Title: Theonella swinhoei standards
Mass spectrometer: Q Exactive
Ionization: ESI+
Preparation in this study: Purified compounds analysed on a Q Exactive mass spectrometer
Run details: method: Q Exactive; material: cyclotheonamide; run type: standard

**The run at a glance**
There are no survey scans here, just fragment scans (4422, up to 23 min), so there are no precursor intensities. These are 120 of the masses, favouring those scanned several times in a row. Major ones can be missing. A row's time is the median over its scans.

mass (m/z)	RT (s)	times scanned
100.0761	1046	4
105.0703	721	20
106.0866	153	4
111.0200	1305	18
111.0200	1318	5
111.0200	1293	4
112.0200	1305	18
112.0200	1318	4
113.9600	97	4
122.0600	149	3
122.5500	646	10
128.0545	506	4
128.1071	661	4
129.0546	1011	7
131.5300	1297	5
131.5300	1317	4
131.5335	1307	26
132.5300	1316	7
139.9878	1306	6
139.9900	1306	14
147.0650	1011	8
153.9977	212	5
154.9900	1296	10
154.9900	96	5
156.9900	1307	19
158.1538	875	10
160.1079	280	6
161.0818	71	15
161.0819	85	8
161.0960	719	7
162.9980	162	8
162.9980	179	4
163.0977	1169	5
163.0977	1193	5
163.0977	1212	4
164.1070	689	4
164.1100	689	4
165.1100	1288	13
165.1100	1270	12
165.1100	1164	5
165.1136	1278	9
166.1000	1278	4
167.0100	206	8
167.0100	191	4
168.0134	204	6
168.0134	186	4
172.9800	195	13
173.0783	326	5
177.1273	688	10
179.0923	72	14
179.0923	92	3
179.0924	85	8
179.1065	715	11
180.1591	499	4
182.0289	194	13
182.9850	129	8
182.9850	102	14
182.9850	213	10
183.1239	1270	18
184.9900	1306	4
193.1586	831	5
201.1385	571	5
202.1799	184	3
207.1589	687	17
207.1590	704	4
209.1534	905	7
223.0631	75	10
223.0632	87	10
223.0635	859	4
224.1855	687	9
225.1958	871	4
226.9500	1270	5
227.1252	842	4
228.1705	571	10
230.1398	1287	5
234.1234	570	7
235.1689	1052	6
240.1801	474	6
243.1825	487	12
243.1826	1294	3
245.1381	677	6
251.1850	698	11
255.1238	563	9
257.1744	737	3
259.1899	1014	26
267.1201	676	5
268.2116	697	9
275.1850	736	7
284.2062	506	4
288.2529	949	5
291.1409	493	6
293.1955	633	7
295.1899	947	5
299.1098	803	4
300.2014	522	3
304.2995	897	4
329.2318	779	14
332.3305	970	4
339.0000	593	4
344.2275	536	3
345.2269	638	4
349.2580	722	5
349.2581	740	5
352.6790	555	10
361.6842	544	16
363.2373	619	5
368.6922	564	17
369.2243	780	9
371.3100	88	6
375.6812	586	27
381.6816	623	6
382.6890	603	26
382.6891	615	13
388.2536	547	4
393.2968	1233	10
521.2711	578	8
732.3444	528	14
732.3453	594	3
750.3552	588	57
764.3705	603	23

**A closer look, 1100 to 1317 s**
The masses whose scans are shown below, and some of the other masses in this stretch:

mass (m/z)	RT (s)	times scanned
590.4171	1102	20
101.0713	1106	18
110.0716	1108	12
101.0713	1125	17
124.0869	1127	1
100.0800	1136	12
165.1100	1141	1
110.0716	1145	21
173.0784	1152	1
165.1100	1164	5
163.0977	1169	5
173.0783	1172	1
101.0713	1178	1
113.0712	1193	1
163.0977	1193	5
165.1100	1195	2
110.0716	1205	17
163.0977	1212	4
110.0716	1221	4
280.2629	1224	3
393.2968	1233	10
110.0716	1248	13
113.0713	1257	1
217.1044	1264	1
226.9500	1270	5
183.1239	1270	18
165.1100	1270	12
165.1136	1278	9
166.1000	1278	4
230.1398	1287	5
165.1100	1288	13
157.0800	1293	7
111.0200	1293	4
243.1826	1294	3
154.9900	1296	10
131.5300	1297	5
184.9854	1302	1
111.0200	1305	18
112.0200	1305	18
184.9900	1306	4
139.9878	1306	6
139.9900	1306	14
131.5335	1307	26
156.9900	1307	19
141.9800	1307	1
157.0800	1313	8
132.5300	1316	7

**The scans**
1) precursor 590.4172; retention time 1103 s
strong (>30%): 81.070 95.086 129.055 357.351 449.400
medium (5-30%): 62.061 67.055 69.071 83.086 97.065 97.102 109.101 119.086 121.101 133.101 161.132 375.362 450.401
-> C31H61NO7P+; most likely C31H60NO7P as [M+H]+. No structure assigned. (p = 0.90). Class: Glycerophospholipids.
Annotated peaks:
m/z 62.061 C2H8NO+
m/z 67.055 C5H7+
m/z 69.071 C5H9+
m/z 81.070 C6H9+
m/z 83.086 C6H11+
m/z 95.086 C7H11+
m/z 97.065 C6H9O+
m/z 97.102 C7H13+
m/z 109.101 C8H13+
m/z 119.086 C9H11+
m/z 121.101 C9H13+
m/z 129.055 C6H9O3+
m/z 133.101 C10H13+
m/z 161.132 C12H17+
m/z 357.351 C26H45+
m/z 375.362 C26H47O+
m/z 449.400 C29H53O3+

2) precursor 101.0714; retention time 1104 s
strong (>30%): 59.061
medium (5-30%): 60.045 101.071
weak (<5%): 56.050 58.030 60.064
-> Composition C4H9N2O+; not identified further. (p = 0.95).
Annotated peaks:
m/z 59.061 C2H7N2+ (C2H2O lost)
m/z 60.045 C2H6NO+ (C2H3N lost)
m/z 101.071 C4H9N2O+ precursor

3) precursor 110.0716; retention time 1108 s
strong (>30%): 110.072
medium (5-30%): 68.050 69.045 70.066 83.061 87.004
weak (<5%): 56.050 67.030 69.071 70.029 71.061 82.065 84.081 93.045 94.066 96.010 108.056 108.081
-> Composition C5H8N3+; not identified further. (p = 1.00).
Annotated peaks:
m/z 56.050 C3H6N+ (C2H2N2 lost)
m/z 67.030 C3H3N2+ (C2H5N lost)
m/z 68.050 C4H6N+ (CH2N2 lost)
m/z 69.045 C3H5N2+ (C2H3N lost)
m/z 70.066 C4H8N+ (CN2 lost)
m/z 83.061 C4H7N2+ (HCN lost)
m/z 93.045 C5H5N2+ (NH3 lost)
m/z 110.072 C5H8N3+ precursor

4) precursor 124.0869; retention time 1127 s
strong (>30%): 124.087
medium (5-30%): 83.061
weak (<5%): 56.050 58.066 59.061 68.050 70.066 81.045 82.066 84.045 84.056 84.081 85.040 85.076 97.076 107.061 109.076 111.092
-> Composition C6H10N3+; not identified further. (p = 0.92).
Annotated peaks:
m/z 56.050 C3H6N+ (C3H4N2 lost)
m/z 58.066 C3H8N+ (C3H2N2 lost)
m/z 59.061 C2H7N2+ (C4H3N lost)
m/z 68.050 C4H6N+ (C2H4N2 lost)
m/z 70.066 C4H8N+ (C2H2N2 lost)
m/z 81.045 C4H5N2+ (C2H5N lost)
m/z 82.066 C5H8N+ (CH2N2 lost)
m/z 83.061 C4H7N2+ (C2H3N lost)
m/z 84.056 C3H6N3+ (C3H4 lost)
m/z 84.081 C5H10N+ (CN2 lost)
m/z 85.076 C4H9N2+ (C2HN lost)
m/z 97.076 C5H9N2+ (HCN lost)
m/z 107.061 C6H7N2+ (NH3 lost)
m/z 124.087 C6H10N3+ precursor

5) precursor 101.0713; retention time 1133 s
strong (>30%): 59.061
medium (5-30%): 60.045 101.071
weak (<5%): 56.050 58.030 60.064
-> C4H9N2O+; most likely C4H8N2O as [M+H]+. No structure assigned. (p = 0.82).
Ranked candidates for C4H8N2O [M+H]+:
N-(1-aminoethylidene)acetamide, CC(=O)N=C(C)N 20%
N-(methyliminomethyl)acetamide, CN=CNC(C)=O 5%
something else 75%
Annotated peaks:
m/z 59.061 C2H7N2+ (C2H2O lost)
m/z 60.045 C2H6NO+ (C2H3N lost)
m/z 101.071 C4H9N2O+ precursor

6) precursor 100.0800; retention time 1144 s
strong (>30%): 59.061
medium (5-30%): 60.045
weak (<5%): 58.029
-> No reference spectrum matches. No confident formula.

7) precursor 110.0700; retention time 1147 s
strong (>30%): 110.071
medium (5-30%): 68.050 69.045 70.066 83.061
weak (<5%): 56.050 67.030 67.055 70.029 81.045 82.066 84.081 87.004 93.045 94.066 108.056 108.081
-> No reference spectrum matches. No confident formula. Fragments with one fitting formula: 93.045 C5H5N2+, 83.061 C4H7N2+, 82.066 C5H8N+, 69.045 C3H5N2+, 68.050 C4H6N+, 67.030 C3H3N2+, 56.050 C3H6N+.

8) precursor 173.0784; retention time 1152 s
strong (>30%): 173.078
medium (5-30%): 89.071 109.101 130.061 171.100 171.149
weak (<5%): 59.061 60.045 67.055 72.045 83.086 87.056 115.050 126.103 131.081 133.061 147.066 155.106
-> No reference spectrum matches. No confident formula. Fragments with one fitting formula: 131.081 C5H11N2O2+, 115.050 C4H7N2O2+.

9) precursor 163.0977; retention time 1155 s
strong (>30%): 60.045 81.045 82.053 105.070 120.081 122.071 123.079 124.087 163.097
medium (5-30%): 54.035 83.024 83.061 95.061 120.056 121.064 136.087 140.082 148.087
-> Composition C8H11N4+; not identified further. (p = 0.96).
Annotated peaks:
m/z 54.035 C3H4N+
m/z 81.045 C4H5N2+ (C4H6N2 lost)
m/z 83.061 C4H7N2+ (C4H4N2 lost)
m/z 95.061 C5H7N2+ (C3H4N2 lost)
m/z 120.056 C6H6N3+ (C2H5N lost)
m/z 122.071 C6H8N3+ (C2H3N lost)
m/z 123.079 C6H9N3+•
m/z 124.087 C6H10N3+ (C2HN lost)
m/z 136.087 C7H10N3+ (HCN lost)
m/z 163.097 C8H11N4+ precursor

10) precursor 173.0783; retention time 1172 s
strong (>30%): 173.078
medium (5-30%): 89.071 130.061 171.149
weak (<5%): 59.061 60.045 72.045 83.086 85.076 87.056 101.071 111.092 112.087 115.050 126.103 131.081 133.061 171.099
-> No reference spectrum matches. No confident formula. Fragments with one fitting formula: 131.081 C5H11N2O2+, 115.050 C4H7N2O2+, 112.087 C5H10N3+, 101.071 C4H9N2O+.

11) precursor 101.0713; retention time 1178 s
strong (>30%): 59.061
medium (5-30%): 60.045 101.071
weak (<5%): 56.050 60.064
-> C4H9N2O+; most likely C4H8N2O as [M+H]+. No structure assigned. (p = 0.82).
Ranked candidates for C4H8N2O [M+H]+:
N-(1-aminoethylidene)acetamide, CC(=O)N=C(C)N 20%
N-(methyliminomethyl)acetamide, CN=CNC(C)=O 5%
something else 75%
Annotated peaks:
m/z 59.061 C2H7N2+ (C2H2O lost)
m/z 60.045 C2H6NO+ (C2H3N lost)
m/z 101.071 C4H9N2O+ precursor

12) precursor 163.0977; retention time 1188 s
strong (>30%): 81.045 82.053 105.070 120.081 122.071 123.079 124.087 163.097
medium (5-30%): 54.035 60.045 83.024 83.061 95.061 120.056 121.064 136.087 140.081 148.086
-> Composition C8H11N4+; not identified further. (p = 0.96).
Annotated peaks:
m/z 54.035 C3H4N+
m/z 81.045 C4H5N2+ (C4H6N2 lost)
m/z 83.061 C4H7N2+ (C4H4N2 lost)
m/z 95.061 C5H7N2+ (C3H4N2 lost)
m/z 120.056 C6H6N3+ (C2H5N lost)
m/z 122.071 C6H8N3+ (C2H3N lost)
m/z 123.079 C6H9N3+•
m/z 124.087 C6H10N3+ (C2HN lost)
m/z 136.087 C7H10N3+ (HCN lost)
m/z 163.097 C8H11N4+ precursor

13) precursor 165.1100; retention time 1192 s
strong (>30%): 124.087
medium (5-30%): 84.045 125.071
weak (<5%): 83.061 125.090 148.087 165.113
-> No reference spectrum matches. No confident formula.

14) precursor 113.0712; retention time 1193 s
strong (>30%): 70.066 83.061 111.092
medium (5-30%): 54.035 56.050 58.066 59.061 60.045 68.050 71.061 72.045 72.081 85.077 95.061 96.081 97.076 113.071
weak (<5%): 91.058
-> C5H9N2O+; most likely C5H8N2O as [M+H]+. No structure assigned. (p = 0.72).
Ranked candidates for C5H8N2O [M+H]+:
2H-pyrimidin-1-ylmethanol, OCN1C=CC=NC1 5%
3-(2-oxoethylamino)propanenitrile, N#CCCNCC=O 5%
something else 90%
Annotated peaks:
m/z 54.035 C3H4N+ (C2H5NO lost)
m/z 56.050 C3H6N+ (C2H3NO lost)
m/z 58.066 C3H8N+ (C2HNO lost)
m/z 59.061 C2H7N2+ (C3H2O lost)
m/z 60.045 C2H6NO+ (C3H3N lost)
m/z 68.050 C4H6N+ (CH3NO lost)
m/z 70.066 C4H8N+ (HNCO lost)
m/z 71.061 C3H7N2+ (C2H2O lost)
m/z 72.045 C3H6NO+ (C2H3N lost)
m/z 83.061 C4H7N2+ (CH2O lost)
m/z 85.077 C4H9N2+ (CO lost)
m/z 95.061 C5H7N2+ (H2O lost)
m/z 113.071 C5H9N2O+ precursor

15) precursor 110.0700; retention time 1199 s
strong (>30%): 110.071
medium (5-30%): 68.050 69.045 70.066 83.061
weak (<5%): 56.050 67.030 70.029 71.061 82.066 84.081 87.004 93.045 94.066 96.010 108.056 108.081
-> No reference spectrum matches. No confident formula. Losses from the precursor: NH3 to 93.045. Fragments with one fitting formula: 93.045 C5H5N2+, 83.061 C4H7N2+, 82.066 C5H8N+, 69.045 C3H5N2+, 68.050 C4H6N+, 67.030 C3H3N2+, 56.050 C3H6N+.

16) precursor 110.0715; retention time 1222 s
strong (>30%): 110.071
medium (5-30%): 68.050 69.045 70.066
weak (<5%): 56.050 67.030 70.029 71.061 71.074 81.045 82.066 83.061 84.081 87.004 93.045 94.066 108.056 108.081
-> Composition C5H8N3+; not identified further. (p = 1.00).
Annotated peaks:
m/z 56.050 C3H6N+ (C2H2N2 lost)
m/z 67.030 C3H3N2+ (C2H5N lost)
m/z 68.050 C4H6N+ (CH2N2 lost)
m/z 69.045 C3H5N2+ (C2H3N lost)
m/z 70.066 C4H8N+ (CN2 lost)
m/z 71.061 C3H7N2+ (C2HN lost)
m/z 83.061 C4H7N2+ (HCN lost)
m/z 93.045 C5H5N2+ (NH3 lost)
m/z 110.071 C5H8N3+ precursor

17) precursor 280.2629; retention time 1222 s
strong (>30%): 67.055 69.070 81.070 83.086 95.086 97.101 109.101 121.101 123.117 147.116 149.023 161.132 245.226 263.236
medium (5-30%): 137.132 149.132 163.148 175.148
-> A weak lead: FA 18:2 amide, C18H33NO, [M+H]+. (p = 0.53).
Annotated peaks:
m/z 67.055 C5H7+
m/z 69.070 C5H9+
m/z 81.070 C6H9+
m/z 83.086 C6H11+
m/z 95.086 C7H11+
m/z 97.101 C7H13+
m/z 109.101 C8H13+
m/z 121.101 C9H13+
m/z 123.117 C9H15+
m/z 137.132 C10H17+
m/z 147.116 C11H15+
m/z 149.132 C11H17+
m/z 163.148 C12H19+

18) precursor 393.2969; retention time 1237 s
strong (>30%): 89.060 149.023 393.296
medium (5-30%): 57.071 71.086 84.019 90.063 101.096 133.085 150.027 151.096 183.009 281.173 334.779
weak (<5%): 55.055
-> C22H42NaO4+; most likely C22H42O4 as [M+Na]+. No structure assigned. (p = 0.96).
Ranked candidates for C22H42O4 [M+Na]+:
Dioctyl adipate, CCCCCCCCOC(=O)CCCCC(=O)OCCCCCCCC 17%
bis(6-methylheptyl) hexanedioate, CC(C)CCCCCOC(=O)CCCCC(=O)OCCCCCC(C)C 4%
1-O-butyl 10-O-octyl decanedioate, CCCCCCCCOC(=O)CCCCCCCCC(=O)OCCCC 3%
Di(2-ethylhexyl) adipate, CCCCC(CC)COC(=O)CCCCC(=O)OCC(CC)CCCC 3%
something else 73%
Annotated peaks:
m/z 55.055 C4H7+
m/z 57.071 C4H9+
m/z 71.086 C5H11+
m/z 101.096 C6H13O+
m/z 151.096 C6H15O4+
m/z 281.173 C14H26NaO4+
m/z 393.296 C22H42NaO4+ precursor

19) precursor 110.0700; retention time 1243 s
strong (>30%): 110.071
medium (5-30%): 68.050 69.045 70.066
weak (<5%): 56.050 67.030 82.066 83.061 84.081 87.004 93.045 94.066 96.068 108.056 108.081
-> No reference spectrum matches. No confident formula. Fragments with one fitting formula: 93.045 C5H5N2+, 83.061 C4H7N2+, 82.066 C5H8N+, 69.045 C3H5N2+, 68.050 C4H6N+, 56.050 C3H6N+.

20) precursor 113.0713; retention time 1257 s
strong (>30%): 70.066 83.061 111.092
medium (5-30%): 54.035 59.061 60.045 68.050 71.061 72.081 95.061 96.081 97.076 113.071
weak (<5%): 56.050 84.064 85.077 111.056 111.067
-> C5H9N2O+; most likely C5H8N2O as [M+H]+. No structure assigned. (p = 0.73).
Ranked candidates for C5H8N2O [M+H]+:
2H-pyrimidin-1-ylmethanol, OCN1C=CC=NC1 5%
3-(2-oxoethylamino)propanenitrile, N#CCCNCC=O 5%
something else 90%
Annotated peaks:
m/z 54.035 C3H4N+ (C2H5NO lost)
m/z 56.050 C3H6N+ (C2H3NO lost)
m/z 59.061 C2H7N2+ (C3H2O lost)
m/z 60.045 C2H6NO+ (C3H3N lost)
m/z 68.050 C4H6N+ (CH3NO lost)
m/z 70.066 C4H8N+ (HNCO lost)
m/z 71.061 C3H7N2+ (C2H2O lost)
m/z 83.061 C4H7N2+ (CH2O lost)
m/z 85.077 C4H9N2+ (CO lost)
m/z 95.061 C5H7N2+ (H2O lost)
m/z 113.071 C5H9N2O+ precursor

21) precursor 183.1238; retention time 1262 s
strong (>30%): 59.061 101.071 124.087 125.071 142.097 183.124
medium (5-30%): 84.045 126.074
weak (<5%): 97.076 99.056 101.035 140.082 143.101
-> Best ion formula, uncertain: C8H15N4O+. This ion alone may not settle the call. (p = 0.90).
Annotated peaks:
m/z 59.061 C2H7N2+
m/z 84.045 C4H6NO+ (C4H9N3 lost)
m/z 101.071 C4H9N2O+ (C4H6N2 lost)
m/z 124.087 C6H10N3+ (C2H5NO lost)
m/z 125.071 C6H9N2O+ (C2H6N2 lost)
m/z 142.097 C6H12N3O+ (C2H3N lost)
m/z 183.124 C8H15N4O+ precursor

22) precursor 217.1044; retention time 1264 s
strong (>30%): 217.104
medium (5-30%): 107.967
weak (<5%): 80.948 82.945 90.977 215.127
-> Reads as inorganic or metal-containing ion. (p = 0.80)

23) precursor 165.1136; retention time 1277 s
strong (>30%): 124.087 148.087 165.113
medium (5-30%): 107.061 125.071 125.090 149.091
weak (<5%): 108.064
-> Composition C8H13N4+; not identified further. (p = 1.00).
Annotated peaks:
m/z 107.061 C6H7N2+ (C2H6N2 lost)
m/z 124.087 C6H10N3+ (C2H3N lost)
m/z 148.087 C8H10N3+ (NH3 lost)
m/z 165.113 C8H13N4+ precursor

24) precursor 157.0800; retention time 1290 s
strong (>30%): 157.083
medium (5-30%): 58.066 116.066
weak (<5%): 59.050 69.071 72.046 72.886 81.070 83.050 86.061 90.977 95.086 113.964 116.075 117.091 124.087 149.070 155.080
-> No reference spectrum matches. No confident formula. Fragments with one fitting formula: 95.086 C7H11+, 81.070 C6H9+, 69.071 C5H9+, 58.066 C3H8N+.

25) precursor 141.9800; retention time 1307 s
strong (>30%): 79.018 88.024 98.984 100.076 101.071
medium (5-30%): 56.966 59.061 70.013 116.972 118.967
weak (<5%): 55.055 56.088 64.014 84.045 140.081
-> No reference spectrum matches. No confident formula.

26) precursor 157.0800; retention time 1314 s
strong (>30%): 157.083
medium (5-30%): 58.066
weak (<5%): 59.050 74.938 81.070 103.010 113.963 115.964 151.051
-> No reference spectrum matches. No confident formula. Fragments with one fitting formula: 81.070 C6H9+, 58.066 C3H8N+.

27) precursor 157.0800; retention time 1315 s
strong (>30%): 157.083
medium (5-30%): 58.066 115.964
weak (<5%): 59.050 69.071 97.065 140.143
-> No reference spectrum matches. No confident formula. Fragments with one fitting formula: 69.071 C5H9+, 58.066 C3H8N+.

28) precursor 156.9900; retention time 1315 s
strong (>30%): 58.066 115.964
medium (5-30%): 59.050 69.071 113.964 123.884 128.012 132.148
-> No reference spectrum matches. No confident formula.

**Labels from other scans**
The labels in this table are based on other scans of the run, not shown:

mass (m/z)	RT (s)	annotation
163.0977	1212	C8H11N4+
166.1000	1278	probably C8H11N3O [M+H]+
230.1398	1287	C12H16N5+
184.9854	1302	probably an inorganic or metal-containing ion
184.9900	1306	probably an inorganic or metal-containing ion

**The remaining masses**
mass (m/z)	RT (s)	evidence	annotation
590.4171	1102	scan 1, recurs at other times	probably C31H60NO7P [M+H]+ (perhaps background, or a peak's tail)
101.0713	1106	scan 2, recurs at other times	C4H9N2O+ (perhaps background, or a peak's tail)
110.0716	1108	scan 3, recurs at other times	C5H8N3+ (perhaps background, or a peak's tail)
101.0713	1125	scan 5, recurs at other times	probably C4H8N2O [M+H]+ (perhaps background, or a peak's tail)
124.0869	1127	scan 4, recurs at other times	C6H10N3+ (perhaps background, or a peak's tail)
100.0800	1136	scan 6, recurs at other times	unlabelled (perhaps background, or a peak's tail)
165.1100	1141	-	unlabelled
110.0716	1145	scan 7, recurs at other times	unlabelled (perhaps background, or a peak's tail)
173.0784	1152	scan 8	unlabelled
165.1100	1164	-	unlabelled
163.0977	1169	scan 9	C8H11N4+
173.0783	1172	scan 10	unlabelled
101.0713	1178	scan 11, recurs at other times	probably C4H8N2O [M+H]+ (perhaps background, or a peak's tail)
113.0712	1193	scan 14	probably C5H8N2O [M+H]+
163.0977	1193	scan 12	C8H11N4+
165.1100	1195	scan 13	unlabelled
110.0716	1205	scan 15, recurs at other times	unlabelled (perhaps background, or a peak's tail)
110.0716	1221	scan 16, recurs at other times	C5H8N3+ (perhaps background, or a peak's tail)
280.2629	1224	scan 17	tentatively FA 18:2 amide, C18H33NO [M+H]+
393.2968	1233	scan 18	probably C22H42O4 [M+Na]+
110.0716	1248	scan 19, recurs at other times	unlabelled (perhaps background, or a peak's tail)
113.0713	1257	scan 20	probably C5H8N2O [M+H]+
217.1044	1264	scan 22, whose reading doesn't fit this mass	unlabelled
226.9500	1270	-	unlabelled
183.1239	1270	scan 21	tentatively C8H15N4O+
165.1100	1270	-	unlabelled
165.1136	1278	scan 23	C8H13N4+
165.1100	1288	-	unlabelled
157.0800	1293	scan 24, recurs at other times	unlabelled (perhaps background, or a peak's tail)
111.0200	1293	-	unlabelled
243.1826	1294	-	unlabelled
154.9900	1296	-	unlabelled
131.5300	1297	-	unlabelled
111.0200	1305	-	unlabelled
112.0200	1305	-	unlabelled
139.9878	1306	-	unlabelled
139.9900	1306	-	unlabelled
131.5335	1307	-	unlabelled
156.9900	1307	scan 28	unlabelled
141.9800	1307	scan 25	unlabelled
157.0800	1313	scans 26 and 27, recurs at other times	unlabelled (perhaps background, or a peak's tail)
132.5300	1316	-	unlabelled